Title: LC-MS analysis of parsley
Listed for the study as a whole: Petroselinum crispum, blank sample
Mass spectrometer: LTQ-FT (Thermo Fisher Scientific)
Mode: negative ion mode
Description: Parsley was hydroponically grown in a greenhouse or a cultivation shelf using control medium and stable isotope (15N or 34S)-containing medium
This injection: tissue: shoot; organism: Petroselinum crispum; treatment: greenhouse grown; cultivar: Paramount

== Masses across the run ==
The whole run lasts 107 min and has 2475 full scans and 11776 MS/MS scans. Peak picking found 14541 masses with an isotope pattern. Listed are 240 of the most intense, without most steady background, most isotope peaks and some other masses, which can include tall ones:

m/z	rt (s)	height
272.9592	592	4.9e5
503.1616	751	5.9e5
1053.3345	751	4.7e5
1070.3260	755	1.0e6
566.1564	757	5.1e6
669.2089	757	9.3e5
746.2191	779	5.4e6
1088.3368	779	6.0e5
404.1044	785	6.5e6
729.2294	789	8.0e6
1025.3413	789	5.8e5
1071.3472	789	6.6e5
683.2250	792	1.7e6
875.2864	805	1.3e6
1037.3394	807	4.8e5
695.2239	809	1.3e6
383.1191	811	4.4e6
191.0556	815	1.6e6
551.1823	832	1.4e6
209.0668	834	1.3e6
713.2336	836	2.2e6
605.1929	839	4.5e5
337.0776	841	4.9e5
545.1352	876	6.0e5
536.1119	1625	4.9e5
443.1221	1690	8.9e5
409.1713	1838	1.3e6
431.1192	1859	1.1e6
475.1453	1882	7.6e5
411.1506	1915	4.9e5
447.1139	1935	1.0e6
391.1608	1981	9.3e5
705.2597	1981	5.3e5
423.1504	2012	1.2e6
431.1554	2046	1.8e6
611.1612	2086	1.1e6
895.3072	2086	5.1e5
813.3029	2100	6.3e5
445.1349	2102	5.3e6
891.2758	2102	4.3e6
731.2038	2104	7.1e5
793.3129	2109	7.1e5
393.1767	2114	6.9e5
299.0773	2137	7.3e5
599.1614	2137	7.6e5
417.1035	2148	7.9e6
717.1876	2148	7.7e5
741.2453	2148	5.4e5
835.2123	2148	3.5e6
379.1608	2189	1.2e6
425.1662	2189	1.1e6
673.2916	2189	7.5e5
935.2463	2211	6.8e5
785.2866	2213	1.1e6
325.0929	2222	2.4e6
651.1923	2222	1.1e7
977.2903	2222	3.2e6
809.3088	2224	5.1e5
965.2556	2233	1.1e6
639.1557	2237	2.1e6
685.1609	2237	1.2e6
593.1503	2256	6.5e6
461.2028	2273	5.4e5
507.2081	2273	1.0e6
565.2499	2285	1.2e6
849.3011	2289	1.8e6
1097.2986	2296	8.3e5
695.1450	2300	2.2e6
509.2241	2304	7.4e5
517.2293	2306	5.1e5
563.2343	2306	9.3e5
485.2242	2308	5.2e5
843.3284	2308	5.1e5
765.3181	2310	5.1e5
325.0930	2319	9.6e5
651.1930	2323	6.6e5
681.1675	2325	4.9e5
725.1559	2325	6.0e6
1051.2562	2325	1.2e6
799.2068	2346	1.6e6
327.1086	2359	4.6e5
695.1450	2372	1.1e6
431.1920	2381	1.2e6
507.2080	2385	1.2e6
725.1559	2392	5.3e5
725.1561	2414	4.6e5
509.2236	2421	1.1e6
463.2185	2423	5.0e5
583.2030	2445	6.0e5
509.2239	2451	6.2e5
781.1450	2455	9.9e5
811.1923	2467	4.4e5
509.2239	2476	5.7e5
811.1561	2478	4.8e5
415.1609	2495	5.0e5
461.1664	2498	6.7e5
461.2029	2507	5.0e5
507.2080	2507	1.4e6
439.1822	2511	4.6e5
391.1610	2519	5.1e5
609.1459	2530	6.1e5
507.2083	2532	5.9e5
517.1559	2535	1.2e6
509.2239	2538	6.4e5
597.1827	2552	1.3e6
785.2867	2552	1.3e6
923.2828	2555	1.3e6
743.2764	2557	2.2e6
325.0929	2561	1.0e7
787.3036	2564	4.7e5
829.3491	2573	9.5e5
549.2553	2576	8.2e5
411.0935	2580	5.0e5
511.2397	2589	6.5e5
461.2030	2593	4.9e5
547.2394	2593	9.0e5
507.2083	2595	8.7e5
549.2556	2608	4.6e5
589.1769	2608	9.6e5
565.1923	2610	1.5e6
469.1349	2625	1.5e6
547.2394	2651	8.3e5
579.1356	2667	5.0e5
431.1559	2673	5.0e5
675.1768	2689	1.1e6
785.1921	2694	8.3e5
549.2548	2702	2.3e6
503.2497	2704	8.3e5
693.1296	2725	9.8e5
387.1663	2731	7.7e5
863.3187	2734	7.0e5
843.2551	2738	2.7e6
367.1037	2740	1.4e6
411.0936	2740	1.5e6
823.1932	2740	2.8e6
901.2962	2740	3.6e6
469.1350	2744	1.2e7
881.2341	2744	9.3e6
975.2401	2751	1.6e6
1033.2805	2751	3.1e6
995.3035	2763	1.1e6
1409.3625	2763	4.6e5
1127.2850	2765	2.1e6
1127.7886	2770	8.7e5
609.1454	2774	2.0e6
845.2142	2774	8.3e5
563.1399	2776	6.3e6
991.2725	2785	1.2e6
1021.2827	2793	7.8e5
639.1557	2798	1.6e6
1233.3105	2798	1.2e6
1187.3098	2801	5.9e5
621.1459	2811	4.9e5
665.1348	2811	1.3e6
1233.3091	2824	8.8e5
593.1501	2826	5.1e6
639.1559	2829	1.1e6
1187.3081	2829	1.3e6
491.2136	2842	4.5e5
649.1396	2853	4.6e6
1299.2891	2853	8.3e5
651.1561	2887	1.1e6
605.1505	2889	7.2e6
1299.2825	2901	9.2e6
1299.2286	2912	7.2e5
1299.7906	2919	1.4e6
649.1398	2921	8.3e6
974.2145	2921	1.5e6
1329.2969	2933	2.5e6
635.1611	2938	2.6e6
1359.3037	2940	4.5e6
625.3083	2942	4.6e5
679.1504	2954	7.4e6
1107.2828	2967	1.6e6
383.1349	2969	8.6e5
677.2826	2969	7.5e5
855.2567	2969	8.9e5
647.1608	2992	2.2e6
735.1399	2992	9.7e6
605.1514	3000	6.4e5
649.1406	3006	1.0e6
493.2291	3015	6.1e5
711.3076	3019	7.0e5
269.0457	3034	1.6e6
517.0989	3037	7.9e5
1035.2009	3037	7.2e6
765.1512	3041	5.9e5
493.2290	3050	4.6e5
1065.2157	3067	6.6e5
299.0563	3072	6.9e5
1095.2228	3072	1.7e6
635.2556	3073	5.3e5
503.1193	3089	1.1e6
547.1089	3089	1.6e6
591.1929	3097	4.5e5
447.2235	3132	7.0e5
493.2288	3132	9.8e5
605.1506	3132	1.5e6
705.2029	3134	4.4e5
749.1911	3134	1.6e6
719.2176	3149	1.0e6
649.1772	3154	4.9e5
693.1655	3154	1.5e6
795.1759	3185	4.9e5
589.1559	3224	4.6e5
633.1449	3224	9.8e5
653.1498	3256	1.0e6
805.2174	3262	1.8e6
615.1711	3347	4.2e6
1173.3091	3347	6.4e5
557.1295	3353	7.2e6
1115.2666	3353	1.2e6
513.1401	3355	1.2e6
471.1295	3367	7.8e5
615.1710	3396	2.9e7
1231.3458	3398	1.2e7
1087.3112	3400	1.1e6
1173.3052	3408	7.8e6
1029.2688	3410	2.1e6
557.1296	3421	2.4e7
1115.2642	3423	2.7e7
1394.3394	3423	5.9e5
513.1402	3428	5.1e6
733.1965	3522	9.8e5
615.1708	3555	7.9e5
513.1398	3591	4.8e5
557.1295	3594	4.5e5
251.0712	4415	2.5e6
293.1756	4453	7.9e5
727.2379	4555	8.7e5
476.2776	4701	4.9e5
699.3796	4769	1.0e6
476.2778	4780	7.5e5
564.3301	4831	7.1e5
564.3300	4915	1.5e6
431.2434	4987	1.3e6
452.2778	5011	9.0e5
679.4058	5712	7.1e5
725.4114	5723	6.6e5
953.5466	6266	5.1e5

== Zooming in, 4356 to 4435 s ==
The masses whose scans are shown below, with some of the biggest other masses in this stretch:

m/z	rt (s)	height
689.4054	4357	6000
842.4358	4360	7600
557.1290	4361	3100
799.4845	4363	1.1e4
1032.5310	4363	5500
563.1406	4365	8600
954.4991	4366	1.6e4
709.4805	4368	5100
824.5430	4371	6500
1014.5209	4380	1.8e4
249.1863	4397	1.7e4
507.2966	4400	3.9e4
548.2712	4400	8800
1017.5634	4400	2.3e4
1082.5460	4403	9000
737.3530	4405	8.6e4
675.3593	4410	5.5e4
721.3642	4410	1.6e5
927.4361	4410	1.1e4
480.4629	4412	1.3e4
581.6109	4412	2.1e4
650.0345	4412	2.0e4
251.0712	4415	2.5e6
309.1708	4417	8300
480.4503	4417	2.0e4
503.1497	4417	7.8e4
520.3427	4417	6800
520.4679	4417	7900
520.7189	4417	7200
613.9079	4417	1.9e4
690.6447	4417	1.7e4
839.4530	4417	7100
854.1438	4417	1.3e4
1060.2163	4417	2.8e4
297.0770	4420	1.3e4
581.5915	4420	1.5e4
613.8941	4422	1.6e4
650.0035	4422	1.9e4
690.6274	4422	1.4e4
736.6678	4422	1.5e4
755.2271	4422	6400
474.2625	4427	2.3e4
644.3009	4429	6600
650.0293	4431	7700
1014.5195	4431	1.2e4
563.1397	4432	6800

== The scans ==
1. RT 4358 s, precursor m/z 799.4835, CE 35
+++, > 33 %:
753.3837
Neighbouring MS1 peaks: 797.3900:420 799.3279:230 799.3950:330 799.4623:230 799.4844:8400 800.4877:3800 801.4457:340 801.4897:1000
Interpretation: Best ion formula, uncertain: C42H71O14-. Much of the strong signal is not assigned to this ion.

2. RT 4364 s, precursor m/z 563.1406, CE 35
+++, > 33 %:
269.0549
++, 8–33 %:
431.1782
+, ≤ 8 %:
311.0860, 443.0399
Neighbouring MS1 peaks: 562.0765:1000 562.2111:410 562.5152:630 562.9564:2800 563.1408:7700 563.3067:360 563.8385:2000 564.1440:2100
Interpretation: Best ion formula, uncertain: C26H27O14-. This scan alone may not settle the call. Much of the strong signal is not assigned to this ion.

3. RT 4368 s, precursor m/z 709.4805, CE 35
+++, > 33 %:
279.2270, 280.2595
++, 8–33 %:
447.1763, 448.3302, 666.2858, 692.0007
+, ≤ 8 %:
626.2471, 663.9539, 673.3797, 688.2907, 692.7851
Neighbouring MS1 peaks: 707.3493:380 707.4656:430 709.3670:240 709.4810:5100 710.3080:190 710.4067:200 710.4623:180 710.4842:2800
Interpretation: Best ion formula, uncertain: C40H70O8P-.

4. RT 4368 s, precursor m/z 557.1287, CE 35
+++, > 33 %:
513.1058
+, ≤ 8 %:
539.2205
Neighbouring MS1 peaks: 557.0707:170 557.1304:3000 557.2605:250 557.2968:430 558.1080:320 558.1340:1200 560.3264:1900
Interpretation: Candidate ion formulas, none certain: C27H25O13- 0.34.

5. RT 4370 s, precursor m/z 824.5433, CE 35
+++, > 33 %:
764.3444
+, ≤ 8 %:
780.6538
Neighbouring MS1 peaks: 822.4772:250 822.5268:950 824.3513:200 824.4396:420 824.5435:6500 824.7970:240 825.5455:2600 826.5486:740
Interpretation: Best ion formula, uncertain: C45H79NO10P-. Much of the strong signal is not assigned to this ion.

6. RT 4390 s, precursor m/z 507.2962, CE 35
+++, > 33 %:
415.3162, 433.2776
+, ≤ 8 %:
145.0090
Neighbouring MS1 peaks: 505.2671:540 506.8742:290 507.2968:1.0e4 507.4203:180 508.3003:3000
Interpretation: Best ion formula, uncertain: C28H43O8-. This scan alone may not settle the call.

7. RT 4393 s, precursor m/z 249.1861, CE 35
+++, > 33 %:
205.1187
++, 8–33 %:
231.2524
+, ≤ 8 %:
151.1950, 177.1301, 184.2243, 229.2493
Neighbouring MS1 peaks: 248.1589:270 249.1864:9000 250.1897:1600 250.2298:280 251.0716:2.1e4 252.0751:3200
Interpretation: Best ion formula, uncertain: C16H25O2-. Much of the strong signal is not assigned to this ion.

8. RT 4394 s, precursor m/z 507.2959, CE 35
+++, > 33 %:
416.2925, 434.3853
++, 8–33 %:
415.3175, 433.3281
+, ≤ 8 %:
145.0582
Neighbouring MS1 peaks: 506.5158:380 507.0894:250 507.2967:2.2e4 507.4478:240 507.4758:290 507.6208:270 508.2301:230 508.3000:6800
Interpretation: Best ion formula, uncertain: C28H43O8-. This scan alone may not settle the call. Much of the strong signal is not assigned to this ion.

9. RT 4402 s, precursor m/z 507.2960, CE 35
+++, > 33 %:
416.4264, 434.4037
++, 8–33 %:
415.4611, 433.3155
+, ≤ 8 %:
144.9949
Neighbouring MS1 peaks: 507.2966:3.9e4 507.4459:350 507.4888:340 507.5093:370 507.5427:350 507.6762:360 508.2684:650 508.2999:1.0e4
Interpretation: Best ion formula, uncertain: C28H43O8-. This scan alone may not settle the call. Much of the strong signal is not assigned to this ion.

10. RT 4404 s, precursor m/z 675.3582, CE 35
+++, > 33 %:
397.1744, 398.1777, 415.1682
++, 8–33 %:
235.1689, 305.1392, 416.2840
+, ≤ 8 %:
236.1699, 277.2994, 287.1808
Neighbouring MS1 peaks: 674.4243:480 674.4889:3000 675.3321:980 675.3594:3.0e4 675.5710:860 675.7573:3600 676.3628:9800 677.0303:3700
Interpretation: Candidate ion formulas, none certain: C27H56N4O13P- 0.21.

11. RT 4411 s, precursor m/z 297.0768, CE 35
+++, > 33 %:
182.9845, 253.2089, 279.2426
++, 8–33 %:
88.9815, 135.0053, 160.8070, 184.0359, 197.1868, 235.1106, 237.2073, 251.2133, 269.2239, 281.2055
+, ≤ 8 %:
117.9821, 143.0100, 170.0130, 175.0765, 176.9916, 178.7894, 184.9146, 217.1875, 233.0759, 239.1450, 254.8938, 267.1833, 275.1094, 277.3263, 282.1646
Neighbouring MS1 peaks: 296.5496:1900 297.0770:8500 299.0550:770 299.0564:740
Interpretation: Best ion formula, uncertain: C17H13O5-. This scan alone may not settle the call. Much of the strong signal is not assigned to this ion.

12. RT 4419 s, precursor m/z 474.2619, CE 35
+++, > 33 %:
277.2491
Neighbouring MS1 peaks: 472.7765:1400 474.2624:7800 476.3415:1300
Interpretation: Best ion formula, uncertain: C23H41NO7P-. This scan alone may not settle the call.

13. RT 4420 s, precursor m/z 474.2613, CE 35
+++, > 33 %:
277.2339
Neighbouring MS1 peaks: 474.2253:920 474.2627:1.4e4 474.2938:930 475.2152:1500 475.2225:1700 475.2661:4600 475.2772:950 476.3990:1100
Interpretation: Best ion formula, uncertain: C23H41NO7P-. This scan alone may not settle the call.

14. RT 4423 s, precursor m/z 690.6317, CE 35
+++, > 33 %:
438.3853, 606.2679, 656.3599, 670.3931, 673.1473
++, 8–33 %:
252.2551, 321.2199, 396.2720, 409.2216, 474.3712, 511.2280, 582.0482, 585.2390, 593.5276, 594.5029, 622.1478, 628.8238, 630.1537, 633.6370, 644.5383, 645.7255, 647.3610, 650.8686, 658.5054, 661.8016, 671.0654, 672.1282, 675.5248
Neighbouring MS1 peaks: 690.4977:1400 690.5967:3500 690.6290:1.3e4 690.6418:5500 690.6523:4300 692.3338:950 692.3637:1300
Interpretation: Best ion formula, uncertain: C44H85NO2P-. Much of the strong signal is not assigned to this ion. The spectrum may be mixed.

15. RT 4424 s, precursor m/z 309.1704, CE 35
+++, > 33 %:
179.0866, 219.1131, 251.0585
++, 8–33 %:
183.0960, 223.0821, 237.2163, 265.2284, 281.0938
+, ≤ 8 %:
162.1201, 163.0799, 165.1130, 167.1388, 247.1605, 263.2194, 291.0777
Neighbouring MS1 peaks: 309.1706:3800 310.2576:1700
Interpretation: Best ion formula, uncertain: C17H25O5-. Much of the strong signal is not assigned to this ion.

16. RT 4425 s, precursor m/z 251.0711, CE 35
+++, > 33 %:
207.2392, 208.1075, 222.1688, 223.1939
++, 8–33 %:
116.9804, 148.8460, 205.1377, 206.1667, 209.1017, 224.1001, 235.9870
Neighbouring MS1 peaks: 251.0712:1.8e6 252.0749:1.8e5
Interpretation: Best ion formula, uncertain: C16H11O3-. This scan alone may not settle the call.

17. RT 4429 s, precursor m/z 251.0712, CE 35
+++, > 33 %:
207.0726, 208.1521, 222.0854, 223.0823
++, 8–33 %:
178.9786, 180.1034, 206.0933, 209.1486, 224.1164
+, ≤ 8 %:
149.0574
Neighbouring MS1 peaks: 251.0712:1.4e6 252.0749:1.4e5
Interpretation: Best ion formula, uncertain: C16H11O3-. This scan alone may not settle the call.

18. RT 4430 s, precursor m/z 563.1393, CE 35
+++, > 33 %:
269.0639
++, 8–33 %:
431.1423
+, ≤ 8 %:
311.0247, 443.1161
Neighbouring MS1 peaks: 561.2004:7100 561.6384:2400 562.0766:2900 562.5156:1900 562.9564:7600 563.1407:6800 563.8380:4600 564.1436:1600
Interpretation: Best ion formula, uncertain: C26H27O14-. This scan alone may not settle the call. Much of the strong signal is not assigned to this ion. The spectrum may be mixed.

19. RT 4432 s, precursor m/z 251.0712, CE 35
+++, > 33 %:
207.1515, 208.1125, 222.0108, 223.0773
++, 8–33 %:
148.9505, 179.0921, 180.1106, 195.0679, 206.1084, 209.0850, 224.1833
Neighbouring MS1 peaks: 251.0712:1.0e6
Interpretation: Best ion formula, uncertain: C16H11O3-.

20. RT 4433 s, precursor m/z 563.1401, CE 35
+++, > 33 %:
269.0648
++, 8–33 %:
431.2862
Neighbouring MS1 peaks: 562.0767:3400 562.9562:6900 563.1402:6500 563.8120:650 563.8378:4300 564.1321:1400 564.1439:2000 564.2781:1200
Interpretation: Best ion formula, uncertain: C26H27O14-. This scan alone may not settle the call. The spectrum may be mixed.

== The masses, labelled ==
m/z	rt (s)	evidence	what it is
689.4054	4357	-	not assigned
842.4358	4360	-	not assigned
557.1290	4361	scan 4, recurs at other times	not assigned (perhaps background, or a peak's tail)
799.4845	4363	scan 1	tentatively C42H71O14- (the spectrum may be mixed)
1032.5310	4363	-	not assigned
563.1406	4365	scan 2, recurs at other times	tentatively C26H27O14- (the spectrum may be mixed) (perhaps background, or a peak's tail)
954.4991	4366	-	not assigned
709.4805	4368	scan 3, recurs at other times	tentatively C40H70O8P- (perhaps background, or a peak's tail)
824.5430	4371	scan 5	tentatively C45H79NO10P- (the spectrum may be mixed)
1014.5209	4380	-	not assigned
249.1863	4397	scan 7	tentatively C16H25O2- (the spectrum may be mixed)
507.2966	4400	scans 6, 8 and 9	tentatively C28H43O8-
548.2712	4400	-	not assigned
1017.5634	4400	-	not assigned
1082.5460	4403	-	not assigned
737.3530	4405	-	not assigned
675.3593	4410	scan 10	not assigned
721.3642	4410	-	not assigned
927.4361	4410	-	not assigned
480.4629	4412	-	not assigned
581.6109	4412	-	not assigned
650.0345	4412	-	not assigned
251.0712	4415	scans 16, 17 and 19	tentatively C16H11O3-, which with 297.0770 and 503.1497 fits [M-H]- of C16H12O3
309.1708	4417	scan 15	tentatively C17H25O5- (the spectrum may be mixed)
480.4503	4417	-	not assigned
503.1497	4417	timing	probably [2M-H]- of the molecule that gives 251.0712 (tentatively C16H12O3)
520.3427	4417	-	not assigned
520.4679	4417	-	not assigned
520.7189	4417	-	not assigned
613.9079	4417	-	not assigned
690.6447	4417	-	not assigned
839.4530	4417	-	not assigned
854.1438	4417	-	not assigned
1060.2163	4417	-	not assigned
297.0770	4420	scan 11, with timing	probably [M+HCOO]- of the molecule that gives 251.0712 (tentatively C16H12O3)
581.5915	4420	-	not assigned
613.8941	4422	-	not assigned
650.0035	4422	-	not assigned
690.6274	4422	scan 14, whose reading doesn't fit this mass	not assigned
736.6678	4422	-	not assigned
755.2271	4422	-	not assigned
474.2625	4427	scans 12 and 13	tentatively C23H41NO7P-
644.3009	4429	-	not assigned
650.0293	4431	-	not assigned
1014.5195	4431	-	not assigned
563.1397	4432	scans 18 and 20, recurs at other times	tentatively C26H27O14- (the spectrum may be mixed) (perhaps background, or a peak's tail)

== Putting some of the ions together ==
- At 4415 s, 3 masses probably come from one molecule, C16H12O3: 251.0712 [M-H]-, 297.0770 [M+HCOO]- and 503.1497 [2M-H]-.